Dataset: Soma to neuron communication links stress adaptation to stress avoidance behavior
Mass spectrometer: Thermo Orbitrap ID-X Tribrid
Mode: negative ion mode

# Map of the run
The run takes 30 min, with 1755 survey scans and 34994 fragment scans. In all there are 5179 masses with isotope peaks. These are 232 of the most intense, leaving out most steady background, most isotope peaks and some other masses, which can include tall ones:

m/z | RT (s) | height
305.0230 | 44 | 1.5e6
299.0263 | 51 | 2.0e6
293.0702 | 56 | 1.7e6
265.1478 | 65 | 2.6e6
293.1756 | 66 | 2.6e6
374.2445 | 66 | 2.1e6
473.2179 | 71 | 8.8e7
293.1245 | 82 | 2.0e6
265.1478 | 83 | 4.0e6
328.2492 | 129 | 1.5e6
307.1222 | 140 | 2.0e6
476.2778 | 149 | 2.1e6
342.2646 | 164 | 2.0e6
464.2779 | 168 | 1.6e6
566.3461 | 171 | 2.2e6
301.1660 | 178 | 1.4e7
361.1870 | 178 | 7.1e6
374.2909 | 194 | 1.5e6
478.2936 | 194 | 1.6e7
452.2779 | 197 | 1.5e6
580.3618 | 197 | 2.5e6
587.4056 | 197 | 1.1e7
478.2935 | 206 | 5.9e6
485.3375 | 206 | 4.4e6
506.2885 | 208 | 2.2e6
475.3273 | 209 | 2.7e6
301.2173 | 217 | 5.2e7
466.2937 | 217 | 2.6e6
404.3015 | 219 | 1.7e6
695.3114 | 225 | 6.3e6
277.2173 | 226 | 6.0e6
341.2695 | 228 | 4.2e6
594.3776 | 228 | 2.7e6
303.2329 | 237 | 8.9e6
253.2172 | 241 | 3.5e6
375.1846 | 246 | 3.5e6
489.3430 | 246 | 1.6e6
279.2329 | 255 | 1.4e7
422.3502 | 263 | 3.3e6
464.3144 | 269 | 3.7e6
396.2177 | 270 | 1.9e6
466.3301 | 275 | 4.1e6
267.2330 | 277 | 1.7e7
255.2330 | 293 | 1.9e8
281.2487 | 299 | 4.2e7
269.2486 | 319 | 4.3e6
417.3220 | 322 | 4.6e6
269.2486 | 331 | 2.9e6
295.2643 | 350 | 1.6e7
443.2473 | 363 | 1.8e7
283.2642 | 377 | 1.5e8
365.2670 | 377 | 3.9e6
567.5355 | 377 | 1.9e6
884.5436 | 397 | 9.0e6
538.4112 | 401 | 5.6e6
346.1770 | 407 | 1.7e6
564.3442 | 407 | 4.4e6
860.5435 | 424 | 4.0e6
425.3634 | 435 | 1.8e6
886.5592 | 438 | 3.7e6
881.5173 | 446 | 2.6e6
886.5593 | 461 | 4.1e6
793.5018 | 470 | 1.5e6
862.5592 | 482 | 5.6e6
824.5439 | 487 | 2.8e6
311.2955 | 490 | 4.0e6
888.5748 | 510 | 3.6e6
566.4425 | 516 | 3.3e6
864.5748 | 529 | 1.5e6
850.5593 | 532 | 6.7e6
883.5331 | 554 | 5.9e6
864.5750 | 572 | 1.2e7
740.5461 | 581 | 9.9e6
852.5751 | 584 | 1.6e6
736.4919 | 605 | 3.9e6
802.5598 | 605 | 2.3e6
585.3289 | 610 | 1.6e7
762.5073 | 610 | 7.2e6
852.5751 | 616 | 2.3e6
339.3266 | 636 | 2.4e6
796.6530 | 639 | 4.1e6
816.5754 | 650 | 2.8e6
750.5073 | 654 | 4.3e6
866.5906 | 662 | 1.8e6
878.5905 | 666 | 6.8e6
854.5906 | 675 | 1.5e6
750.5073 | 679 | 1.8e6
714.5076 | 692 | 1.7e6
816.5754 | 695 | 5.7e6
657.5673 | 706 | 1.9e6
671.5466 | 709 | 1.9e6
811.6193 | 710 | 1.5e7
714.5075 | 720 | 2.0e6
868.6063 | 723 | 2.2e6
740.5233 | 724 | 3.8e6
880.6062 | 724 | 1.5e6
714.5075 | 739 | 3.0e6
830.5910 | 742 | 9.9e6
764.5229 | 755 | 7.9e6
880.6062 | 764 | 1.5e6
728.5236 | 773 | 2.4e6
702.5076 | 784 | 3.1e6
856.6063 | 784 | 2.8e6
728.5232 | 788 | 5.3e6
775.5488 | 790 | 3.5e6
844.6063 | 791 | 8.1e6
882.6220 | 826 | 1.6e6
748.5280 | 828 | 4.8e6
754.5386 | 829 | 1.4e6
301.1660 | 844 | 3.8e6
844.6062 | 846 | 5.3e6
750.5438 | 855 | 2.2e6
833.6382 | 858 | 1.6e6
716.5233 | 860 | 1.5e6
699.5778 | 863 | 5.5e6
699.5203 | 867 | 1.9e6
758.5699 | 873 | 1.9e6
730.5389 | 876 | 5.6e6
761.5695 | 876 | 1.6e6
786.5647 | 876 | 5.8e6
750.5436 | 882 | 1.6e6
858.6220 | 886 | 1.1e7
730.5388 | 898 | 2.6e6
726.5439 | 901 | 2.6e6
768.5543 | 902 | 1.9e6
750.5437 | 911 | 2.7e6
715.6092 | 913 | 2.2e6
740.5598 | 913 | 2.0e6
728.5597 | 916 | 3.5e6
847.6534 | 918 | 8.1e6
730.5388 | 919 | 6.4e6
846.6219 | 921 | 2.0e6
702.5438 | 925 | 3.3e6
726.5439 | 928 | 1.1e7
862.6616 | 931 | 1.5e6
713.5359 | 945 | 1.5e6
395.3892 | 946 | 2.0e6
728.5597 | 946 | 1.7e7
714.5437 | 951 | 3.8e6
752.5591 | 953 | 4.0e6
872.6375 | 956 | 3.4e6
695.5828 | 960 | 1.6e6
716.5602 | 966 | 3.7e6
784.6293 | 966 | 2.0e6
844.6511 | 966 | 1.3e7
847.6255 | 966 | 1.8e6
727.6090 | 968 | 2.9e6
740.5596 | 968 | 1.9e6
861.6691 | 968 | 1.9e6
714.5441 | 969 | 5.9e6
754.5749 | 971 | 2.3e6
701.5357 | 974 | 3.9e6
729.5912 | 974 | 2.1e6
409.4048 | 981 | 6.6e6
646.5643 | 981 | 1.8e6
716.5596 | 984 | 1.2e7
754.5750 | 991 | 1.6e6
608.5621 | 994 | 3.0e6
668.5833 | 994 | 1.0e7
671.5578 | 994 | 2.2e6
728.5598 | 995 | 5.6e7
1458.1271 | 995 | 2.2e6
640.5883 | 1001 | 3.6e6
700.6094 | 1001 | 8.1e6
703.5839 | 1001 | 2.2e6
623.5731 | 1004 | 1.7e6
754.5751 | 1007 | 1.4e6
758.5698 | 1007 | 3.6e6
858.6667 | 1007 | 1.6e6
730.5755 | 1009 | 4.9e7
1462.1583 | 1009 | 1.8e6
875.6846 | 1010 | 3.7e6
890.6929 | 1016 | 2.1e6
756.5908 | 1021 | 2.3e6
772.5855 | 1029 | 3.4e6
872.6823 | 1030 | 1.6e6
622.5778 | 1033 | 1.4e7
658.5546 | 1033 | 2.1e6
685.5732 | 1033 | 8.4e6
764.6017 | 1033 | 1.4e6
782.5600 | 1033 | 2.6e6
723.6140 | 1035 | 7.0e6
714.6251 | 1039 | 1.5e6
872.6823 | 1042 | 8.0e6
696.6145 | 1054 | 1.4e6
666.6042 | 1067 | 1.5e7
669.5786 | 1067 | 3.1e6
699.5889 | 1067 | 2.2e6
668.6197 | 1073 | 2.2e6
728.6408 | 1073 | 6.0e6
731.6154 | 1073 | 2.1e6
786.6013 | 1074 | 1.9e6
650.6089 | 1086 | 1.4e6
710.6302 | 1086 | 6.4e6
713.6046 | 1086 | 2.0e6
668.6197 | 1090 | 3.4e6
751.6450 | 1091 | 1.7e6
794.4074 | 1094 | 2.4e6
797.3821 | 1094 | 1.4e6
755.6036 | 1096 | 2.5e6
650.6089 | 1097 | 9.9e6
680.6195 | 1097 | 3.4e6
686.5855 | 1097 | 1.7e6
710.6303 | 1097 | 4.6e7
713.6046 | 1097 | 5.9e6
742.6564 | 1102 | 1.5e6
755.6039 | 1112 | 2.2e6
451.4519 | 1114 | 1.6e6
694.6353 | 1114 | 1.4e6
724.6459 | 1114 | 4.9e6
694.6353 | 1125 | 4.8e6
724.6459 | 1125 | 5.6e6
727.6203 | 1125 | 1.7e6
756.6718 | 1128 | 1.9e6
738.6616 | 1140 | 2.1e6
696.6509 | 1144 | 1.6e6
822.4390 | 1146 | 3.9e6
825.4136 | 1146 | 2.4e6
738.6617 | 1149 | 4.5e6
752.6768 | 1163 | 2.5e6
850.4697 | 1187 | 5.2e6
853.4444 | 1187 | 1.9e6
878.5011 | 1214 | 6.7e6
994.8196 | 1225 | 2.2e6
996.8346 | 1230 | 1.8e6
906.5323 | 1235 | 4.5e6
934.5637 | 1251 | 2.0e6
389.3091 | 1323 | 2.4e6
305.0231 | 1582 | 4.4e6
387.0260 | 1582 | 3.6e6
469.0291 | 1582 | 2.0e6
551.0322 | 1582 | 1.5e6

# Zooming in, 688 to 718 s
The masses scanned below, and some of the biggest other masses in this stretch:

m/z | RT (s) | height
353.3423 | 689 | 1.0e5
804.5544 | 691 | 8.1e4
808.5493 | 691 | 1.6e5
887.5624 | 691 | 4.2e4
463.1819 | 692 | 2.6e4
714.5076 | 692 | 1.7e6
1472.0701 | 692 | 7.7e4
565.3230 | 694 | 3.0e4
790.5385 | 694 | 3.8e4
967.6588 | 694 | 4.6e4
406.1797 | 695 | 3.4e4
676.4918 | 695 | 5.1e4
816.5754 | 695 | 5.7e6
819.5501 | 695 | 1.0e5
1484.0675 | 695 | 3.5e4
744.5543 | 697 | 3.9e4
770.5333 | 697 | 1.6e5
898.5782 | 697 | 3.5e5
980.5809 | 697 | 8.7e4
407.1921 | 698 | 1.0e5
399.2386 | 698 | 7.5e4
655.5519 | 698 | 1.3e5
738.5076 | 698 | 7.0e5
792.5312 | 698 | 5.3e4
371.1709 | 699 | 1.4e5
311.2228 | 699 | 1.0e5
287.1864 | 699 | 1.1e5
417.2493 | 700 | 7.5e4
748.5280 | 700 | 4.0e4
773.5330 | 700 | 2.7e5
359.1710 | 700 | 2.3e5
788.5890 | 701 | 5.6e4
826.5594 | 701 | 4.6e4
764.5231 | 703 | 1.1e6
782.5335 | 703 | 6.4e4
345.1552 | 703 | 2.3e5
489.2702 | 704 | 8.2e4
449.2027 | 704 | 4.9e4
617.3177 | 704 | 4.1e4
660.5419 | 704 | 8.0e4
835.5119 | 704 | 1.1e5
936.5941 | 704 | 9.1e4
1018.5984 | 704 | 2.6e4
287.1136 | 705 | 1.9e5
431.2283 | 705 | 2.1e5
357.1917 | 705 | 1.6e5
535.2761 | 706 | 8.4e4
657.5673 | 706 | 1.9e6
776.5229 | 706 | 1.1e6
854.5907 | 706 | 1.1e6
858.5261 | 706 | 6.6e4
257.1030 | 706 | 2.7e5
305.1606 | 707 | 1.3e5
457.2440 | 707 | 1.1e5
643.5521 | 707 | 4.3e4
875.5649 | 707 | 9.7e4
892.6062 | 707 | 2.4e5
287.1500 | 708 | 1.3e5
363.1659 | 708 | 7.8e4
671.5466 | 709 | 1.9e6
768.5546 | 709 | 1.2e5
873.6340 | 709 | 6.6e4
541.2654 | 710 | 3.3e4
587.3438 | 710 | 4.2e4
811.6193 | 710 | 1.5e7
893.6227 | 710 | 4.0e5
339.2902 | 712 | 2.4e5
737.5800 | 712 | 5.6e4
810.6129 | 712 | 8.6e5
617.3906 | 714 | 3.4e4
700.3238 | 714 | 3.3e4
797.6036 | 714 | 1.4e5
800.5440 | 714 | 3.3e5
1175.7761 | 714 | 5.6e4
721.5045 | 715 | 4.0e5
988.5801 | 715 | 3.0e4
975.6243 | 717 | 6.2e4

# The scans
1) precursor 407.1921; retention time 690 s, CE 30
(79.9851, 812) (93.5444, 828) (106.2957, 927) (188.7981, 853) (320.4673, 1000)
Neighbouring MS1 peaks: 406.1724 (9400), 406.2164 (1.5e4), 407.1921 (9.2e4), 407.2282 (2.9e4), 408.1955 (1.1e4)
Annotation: Ion formula probably C18H31O10-. A better scan would help confirm this. Much of the strong signal is not assigned to this ion.

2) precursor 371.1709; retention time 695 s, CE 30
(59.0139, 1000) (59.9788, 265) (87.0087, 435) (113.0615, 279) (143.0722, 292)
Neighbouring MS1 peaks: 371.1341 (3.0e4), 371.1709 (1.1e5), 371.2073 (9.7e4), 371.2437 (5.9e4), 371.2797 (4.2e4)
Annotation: Ion formula C18H27O8-; adduct and structure open. (p = 0.95).
Fragment ions: 59.0139: C2H3O2-; 87.0087: C3H3O3-; 113.0615: C6H9O2-; 143.0722: C7H11O3-

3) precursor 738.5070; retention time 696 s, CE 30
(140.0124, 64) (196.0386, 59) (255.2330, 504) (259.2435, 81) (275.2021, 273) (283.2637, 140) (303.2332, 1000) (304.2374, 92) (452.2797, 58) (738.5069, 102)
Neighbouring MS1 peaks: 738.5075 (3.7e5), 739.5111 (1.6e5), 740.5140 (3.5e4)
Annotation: Fragments are those of a phosphatidylethanolamine. Mass fits PE 16:0_20:4, C41H74NO8P, as [M-H]-. Chain lengths come from the fragments; sn-positions and double-bond positions are open.
Fragment ions: 140.0124: C2H7NO4P-; 196.0386: C5H11NO5P-; 255.2330: C16H31O2-; 259.2435: C19H31-; 275.2021: C18H27O2-; 283.2637: C18H35O2-; 303.2332: C20H31O2-; 452.2797: C21H43NO7P-; 738.5069: C41H73NO8P- (precursor)

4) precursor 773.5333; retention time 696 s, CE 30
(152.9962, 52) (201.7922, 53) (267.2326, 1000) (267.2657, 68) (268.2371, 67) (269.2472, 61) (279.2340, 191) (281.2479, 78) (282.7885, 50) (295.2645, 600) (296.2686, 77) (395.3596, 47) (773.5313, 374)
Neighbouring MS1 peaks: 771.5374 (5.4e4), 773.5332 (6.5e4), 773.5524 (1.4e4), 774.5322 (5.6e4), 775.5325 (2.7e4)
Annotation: PG 17:1_19:1, C42H79O10P, [M-H]-; phosphatidylglycerol (or its isomer BMP) by its class-specific fragments.
Fragment ions: 152.9962: C3H6O5P-; 267.2326: C17H31O2-; 281.2479: C18H33O2-; 295.2645: C19H35O2-; 773.5313: C42H78O10P- (precursor)

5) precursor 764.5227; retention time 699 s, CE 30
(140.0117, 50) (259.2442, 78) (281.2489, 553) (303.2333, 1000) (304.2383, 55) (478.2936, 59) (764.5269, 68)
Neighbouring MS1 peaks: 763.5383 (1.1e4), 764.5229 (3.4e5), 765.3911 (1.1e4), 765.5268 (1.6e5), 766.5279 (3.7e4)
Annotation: The fragments point to phosphatidylethanolamine: PE 18:1_20:4, C43H76NO8P, [M-H]-.
Fragment ions: 140.0117: C2H7NO4P-; 259.2442: C19H31-; 281.2489: C18H33O2-; 303.2333: C20H31O2-; 478.2936: C23H45NO7P-; 764.5269: C43H75NO8P- (precursor)

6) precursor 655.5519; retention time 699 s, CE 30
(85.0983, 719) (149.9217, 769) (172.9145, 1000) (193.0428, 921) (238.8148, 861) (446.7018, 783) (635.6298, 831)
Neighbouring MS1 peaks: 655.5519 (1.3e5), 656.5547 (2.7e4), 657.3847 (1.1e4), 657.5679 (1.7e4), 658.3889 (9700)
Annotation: Reads as inorganic or metal-containing ion. (p = 0.65)

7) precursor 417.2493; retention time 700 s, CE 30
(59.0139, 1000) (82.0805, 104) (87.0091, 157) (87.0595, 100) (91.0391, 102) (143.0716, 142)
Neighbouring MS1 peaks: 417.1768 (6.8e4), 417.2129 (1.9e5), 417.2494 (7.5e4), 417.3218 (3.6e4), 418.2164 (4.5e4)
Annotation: Ion formula C21H37O8-; adduct and structure open. (p = 0.99).
Fragment ions: 59.0139: C2H3O2-; 87.0091: C3H3O3-; 143.0716: C7H11O3-

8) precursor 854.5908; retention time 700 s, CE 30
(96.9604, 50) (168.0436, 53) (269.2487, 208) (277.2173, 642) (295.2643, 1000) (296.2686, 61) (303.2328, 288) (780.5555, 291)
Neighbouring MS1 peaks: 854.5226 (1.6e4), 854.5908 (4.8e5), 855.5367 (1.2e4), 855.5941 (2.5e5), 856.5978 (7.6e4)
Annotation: Level 3: PC 18:3_19:1 | C45H82NO8P | [M+CH3COO]-.
Fragment ions: 168.0436: C4H11NO4P-; 269.2487: C17H33O2-; 277.2173: C18H29O2-; 295.2643: C19H35O2-; 303.2328: C20H31O2-; 780.5555: C44H79NO8P- loss of C3H6O2

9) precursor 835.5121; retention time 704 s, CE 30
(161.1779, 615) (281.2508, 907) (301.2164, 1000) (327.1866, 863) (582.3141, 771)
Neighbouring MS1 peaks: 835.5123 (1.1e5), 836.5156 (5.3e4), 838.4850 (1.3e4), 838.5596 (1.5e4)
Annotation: Ion formula probably C46H76O11P-.

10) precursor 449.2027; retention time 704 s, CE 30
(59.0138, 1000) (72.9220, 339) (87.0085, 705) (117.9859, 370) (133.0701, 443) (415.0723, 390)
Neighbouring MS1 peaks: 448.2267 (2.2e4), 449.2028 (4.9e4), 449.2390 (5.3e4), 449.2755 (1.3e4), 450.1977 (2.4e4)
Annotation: Ion formula C20H33O11-; adduct and structure open. This ion alone may not settle the call. (p = 0.91).
Fragment ions: 59.0138: C2H3O2-; 87.0085: C3H3O3-

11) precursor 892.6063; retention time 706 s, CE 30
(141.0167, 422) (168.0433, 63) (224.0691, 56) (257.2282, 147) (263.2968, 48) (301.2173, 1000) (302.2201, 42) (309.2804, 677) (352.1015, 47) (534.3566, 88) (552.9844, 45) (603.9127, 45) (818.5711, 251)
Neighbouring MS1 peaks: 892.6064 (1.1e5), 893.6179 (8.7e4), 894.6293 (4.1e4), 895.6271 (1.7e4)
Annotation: phosphatidylcholine; PC 20:1_20:5; C48H84NO8P; [M+CH3COO]-.
Fragment ions: 168.0433: C4H11NO4P-; 224.0691: C7H15NO5P-; 257.2282: C19H29-; 301.2173: C20H29O2-; 309.2804: C20H37O2-; 534.3566: C27H53NO7P-; 818.5711: C47H81NO8P- loss of C3H6O2

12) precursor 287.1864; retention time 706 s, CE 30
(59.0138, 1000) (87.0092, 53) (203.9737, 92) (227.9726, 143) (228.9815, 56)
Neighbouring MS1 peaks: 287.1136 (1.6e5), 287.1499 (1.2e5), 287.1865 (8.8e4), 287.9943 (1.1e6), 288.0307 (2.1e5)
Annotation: Ion formula C15H27O5-; adduct and structure open. This ion alone may not settle the call. (p = 0.90).
Fragment ions: 59.0138: C2H3O2-; 87.0092: C3H3O3-

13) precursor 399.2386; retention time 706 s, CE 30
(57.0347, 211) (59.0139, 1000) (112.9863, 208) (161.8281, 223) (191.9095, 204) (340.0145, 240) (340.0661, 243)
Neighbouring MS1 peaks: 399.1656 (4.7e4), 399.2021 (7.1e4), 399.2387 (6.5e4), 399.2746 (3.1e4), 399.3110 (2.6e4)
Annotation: Ion formula probably C21H35O7-. (p = 0.59) The spectrum may be mixed.
Fragment ions: 57.0347: C3H5O-; 59.0139: C2H3O2-

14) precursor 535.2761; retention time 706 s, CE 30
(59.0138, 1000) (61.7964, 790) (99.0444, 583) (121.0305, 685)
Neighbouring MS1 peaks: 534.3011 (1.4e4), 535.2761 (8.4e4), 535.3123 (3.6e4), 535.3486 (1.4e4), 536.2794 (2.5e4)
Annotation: Ion formula probably C25H43O12-. This ion alone may not settle the call. (p = 0.88).
Fragment ions: 59.0138: C2H3O2-; 99.0444: C5H7O2-

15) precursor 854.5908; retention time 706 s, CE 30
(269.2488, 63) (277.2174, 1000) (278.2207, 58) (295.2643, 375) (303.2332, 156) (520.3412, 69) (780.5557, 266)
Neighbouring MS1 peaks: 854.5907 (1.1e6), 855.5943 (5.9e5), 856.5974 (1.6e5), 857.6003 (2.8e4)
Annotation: Level 3: PC 18:3_19:1 | C45H82NO8P | [M+CH3COO]-.
Fragment ions: 269.2488: C17H33O2-; 277.2174: C18H29O2-; 295.2643: C19H35O2-; 303.2332: C20H31O2-; 520.3412: C26H51NO7P-; 780.5557: C44H79NO8P- loss of C3H6O2

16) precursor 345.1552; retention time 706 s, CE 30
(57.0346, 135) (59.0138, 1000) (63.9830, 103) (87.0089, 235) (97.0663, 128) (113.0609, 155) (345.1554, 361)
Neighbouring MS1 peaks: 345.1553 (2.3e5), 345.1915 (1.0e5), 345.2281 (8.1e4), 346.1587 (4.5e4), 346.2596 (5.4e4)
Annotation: Ion formula C16H25O8-; adduct and structure open. (p = 0.97).
Fragment ions: 57.0346: C3H5O-; 59.0138: C2H3O2-; 87.0089: C3H3O3-; 97.0663: C6H9O-; 113.0609: C6H9O2-; 345.1554: C16H25O8- (precursor)

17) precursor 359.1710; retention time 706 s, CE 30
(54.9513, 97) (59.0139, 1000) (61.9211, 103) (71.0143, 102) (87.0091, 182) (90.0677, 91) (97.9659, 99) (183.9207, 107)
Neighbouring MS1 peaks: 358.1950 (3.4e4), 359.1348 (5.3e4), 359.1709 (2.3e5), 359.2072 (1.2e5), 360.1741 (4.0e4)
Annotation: Ion formula C17H27O8-; adduct and structure open. (p = 0.91).
Fragment ions: 59.0139: C2H3O2-; 71.0143: C3H3O2-; 87.0091: C3H3O3-

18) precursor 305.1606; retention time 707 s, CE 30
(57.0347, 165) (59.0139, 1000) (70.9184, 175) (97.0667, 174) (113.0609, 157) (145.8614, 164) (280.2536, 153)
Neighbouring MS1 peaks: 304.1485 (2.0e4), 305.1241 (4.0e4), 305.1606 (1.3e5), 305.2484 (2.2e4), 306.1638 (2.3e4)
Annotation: Ion formula C14H25O7-; adduct and structure open. (p = 0.97).
Fragment ions: 57.0347: C3H5O-; 59.0139: C2H3O2-; 97.0667: C6H9O-; 113.0609: C6H9O2-

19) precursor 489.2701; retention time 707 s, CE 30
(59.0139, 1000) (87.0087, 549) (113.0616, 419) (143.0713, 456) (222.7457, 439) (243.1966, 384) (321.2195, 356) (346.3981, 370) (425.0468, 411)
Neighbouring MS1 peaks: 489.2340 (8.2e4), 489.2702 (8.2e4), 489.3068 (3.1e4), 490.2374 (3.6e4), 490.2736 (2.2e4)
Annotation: Ion formula probably C24H41O10-. (p = 0.65) The spectrum may be mixed.
Fragment ions: 59.0139: C2H3O2-; 87.0087: C3H3O3-; 113.0616: C6H9O2-; 143.0713: C7H11O3-; 243.1966: C14H27O3-

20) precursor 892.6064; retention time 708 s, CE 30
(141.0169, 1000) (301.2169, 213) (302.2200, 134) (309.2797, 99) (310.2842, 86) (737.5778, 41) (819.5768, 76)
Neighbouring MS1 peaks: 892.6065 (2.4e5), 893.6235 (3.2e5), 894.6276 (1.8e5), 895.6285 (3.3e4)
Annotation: Ion formula probably C50H87NO10P-. Much of the strong signal is not assigned to this ion.

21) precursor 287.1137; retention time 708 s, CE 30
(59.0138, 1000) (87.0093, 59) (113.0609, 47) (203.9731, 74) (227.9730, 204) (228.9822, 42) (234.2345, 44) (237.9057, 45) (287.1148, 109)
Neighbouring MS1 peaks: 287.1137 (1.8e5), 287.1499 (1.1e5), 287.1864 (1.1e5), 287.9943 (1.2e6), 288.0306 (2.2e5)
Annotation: Ion formula probably C13H19O7-. (p = 0.56) The spectrum may be mixed.
Fragment ions: 59.0138: C2H3O2-; 87.0093: C3H3O3-; 113.0609: C6H9O2-; 287.1148: C13H19O7- (precursor)

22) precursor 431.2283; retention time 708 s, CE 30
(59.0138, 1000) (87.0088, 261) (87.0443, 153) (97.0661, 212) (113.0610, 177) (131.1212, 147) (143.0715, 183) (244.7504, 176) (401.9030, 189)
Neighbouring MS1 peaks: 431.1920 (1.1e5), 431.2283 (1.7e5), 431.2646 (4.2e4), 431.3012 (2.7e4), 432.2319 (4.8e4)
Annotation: Ion formula probably C21H35O9-. (p = 0.85) The spectrum may be mixed.
Fragment ions: 59.0138: C2H3O2-; 87.0088: C3H3O3-; 87.0443: C4H7O2-; 97.0661: C6H9O-; 113.0610: C6H9O2-; 143.0715: C7H11O3-

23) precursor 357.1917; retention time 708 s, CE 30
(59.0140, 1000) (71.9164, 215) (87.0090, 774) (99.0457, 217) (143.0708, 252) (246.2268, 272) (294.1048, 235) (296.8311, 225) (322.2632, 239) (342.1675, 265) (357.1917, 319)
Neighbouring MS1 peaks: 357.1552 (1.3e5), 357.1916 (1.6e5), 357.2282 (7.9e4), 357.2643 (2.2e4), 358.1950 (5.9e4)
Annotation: Ion formula probably C18H29O7-. (p = 0.65) The spectrum may be mixed.
Fragment ions: 59.0140: C2H3O2-; 87.0090: C3H3O3-; 99.0457: C5H7O2-; 143.0708: C7H11O3-; 342.1675: C17H26O7-•; 357.1917: C18H29O7- (precursor)

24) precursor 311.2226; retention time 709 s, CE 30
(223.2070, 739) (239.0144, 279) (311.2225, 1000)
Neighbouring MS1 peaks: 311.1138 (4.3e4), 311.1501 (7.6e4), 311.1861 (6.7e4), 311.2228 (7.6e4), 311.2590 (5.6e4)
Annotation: Ion formula C18H31O4-; adduct and structure open. A better scan would help confirm this. (p = 0.93) The spectrum may be mixed.
Fragment ions: 223.2070: C15H27O- loss of C3H4O3; 311.2225: C18H31O4- (precursor)

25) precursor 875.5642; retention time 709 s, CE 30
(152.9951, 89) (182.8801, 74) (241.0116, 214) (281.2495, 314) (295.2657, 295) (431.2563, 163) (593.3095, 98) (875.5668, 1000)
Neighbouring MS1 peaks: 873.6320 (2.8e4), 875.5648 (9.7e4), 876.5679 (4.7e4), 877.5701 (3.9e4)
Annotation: Level 3: PI 18:1_19:1 | C46H85O13P | [M-H]-.
Fragment ions: 152.9951: C3H6O5P-; 241.0116: C6H10O8P-; 281.2495: C18H33O2-; 431.2563: C22H40O6P-; 593.3095: C28H50O11P-; 875.5668: C46H84O13P- (precursor)

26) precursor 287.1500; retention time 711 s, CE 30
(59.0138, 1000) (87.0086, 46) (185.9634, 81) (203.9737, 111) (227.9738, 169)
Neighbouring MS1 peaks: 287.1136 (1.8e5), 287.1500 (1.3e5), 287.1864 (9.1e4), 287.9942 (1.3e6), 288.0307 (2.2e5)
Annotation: Ion formula probably C14H23O6-. (p = 0.57) The spectrum may be mixed.
Fragment ions: 59.0138: C2H3O2-; 87.0086: C3H3O3-

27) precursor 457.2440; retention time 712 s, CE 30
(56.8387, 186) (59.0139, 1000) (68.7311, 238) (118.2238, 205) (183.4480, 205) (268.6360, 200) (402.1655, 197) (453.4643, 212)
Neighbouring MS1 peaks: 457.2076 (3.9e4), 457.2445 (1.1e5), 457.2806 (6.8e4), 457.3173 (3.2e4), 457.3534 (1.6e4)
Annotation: Ion formula probably C23H37O9-. A better scan would help confirm this. Much of the strong signal is not assigned to this ion. The spectrum may be mixed.

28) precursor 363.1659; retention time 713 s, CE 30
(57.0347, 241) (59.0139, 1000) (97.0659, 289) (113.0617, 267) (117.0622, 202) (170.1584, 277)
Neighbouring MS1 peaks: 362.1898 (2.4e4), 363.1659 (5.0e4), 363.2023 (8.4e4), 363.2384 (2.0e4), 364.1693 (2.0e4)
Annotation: Ion formula probably C16H27O9-. (p = 0.62) The spectrum may be mixed.
Fragment ions: 57.0347: C3H5O-; 59.0139: C2H3O2-; 97.0659: C6H9O-; 113.0617: C6H9O2-

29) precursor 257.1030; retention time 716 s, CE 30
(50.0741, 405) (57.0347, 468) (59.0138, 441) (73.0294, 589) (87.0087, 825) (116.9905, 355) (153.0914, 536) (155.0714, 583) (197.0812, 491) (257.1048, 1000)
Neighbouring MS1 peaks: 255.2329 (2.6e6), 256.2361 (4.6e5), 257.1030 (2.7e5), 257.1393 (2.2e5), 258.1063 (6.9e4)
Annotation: Ion formula probably C12H17O6-. (p = 0.70) The spectrum may be mixed.
Fragment ions: 57.0347: C3H5O-; 59.0138: C2H3O2-; 73.0294: C3H5O2-; 87.0087: C3H3O3-; 153.0914: C9H13O2-; 155.0714: C8H11O3-; 197.0812: C10H13O4- loss of C2H4O2; 257.1048: C12H17O6- (precursor)

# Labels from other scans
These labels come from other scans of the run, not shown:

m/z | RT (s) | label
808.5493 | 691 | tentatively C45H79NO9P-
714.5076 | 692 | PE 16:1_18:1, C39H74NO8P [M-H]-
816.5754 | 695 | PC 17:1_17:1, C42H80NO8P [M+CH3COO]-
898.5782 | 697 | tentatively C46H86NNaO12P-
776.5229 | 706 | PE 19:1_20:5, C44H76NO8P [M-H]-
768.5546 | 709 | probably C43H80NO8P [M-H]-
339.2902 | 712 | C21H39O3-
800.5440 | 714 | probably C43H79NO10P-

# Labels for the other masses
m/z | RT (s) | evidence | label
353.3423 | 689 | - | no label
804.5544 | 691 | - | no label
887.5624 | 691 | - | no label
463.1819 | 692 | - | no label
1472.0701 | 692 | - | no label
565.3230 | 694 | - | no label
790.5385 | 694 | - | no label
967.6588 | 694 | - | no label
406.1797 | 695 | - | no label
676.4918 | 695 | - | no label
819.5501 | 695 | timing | probably [M+NO3]- of the molecule that gives 816.5754 (PC 17:1_17:1)
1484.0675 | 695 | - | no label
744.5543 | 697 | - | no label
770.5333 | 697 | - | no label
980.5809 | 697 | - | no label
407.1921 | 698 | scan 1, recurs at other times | tentatively C18H31O10- (the spectrum may be mixed) (perhaps background, or a peak's tail)
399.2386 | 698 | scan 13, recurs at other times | tentatively C21H35O7- (the spectrum may be mixed) (perhaps background, or a peak's tail)
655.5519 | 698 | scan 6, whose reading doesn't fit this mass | no label
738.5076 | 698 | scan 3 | PE 16:0_20:4, C41H74NO8P [M-H]-
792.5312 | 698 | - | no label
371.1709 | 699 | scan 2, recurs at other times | C18H27O8- (perhaps background, or a peak's tail)
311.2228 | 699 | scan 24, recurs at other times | probably C18H31O4- (the spectrum may be mixed) (perhaps background, or a peak's tail)
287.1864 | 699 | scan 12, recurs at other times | probably C15H27O5- (perhaps background, or a peak's tail)
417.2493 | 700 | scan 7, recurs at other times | C21H37O8- (perhaps background, or a peak's tail)
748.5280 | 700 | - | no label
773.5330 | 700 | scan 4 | PG 17:1_19:1 or its isomer BMP, C42H79O10P [M-H]-
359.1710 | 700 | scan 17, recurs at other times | C17H27O8- (perhaps background, or a peak's tail)
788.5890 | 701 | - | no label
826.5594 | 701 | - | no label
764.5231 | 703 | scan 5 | PE 18:1_20:4, C43H76NO8P [M-H]-
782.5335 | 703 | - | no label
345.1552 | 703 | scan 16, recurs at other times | C16H25O8- (perhaps background, or a peak's tail)
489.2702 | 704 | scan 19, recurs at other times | tentatively C24H41O10- (the spectrum may be mixed) (perhaps background, or a peak's tail)
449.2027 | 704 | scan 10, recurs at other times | probably C20H33O11- (perhaps background, or a peak's tail)
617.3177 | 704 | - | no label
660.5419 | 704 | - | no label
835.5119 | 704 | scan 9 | tentatively C46H76O11P-
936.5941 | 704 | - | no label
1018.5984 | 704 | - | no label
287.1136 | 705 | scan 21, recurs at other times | tentatively C13H19O7- (the spectrum may be mixed) (perhaps background, or a peak's tail)
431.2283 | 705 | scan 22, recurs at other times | tentatively C21H35O9- (the spectrum may be mixed) (perhaps background, or a peak's tail)
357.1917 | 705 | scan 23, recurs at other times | tentatively C18H29O7- (the spectrum may be mixed) (perhaps background, or a peak's tail)
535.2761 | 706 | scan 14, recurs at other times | tentatively C25H43O12- (perhaps background, or a peak's tail)
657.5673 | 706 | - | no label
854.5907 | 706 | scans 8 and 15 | PC 18:3_19:1, C45H82NO8P [M+CH3COO]-
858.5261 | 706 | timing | probably [M-H+CH3COONa]- of the molecule that gives 776.5229 (PE 19:1_20:5)
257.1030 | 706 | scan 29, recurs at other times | tentatively C12H17O6- (the spectrum may be mixed) (perhaps background, or a peak's tail)
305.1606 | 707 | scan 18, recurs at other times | C14H25O7- (perhaps background, or a peak's tail)
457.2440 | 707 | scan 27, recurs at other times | tentatively C23H37O9- (the spectrum may be mixed) (perhaps background, or a peak's tail)
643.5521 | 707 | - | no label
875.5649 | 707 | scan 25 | PI 18:1_19:1, C46H85O13P [M-H]-
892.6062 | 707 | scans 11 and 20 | PC 20:1_20:5, C48H84NO8P [M+CH3COO]-
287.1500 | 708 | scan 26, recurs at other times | tentatively C14H23O6- (the spectrum may be mixed) (perhaps background, or a peak's tail)
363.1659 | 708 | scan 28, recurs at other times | tentatively C16H27O9- (the spectrum may be mixed) (perhaps background, or a peak's tail)
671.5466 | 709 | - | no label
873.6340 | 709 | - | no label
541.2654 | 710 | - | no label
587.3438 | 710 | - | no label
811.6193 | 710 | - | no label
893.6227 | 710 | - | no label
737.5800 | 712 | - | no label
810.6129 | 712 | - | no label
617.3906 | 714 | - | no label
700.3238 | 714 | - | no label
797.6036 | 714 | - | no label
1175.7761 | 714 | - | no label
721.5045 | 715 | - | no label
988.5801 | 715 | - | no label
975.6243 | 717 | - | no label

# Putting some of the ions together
- At 695 s, 2 masses probably come from one molecule, PC 17:1_17:1 (C42H80NO8P): 816.5754 [M+CH3COO]- and 819.5501 [M+NO3]-.
- At 706 s, 2 masses probably come from one molecule, PE 19:1_20:5 (C44H76NO8P): 776.5229 [M-H]- and 858.5261 [M-H+CH3COONa]-.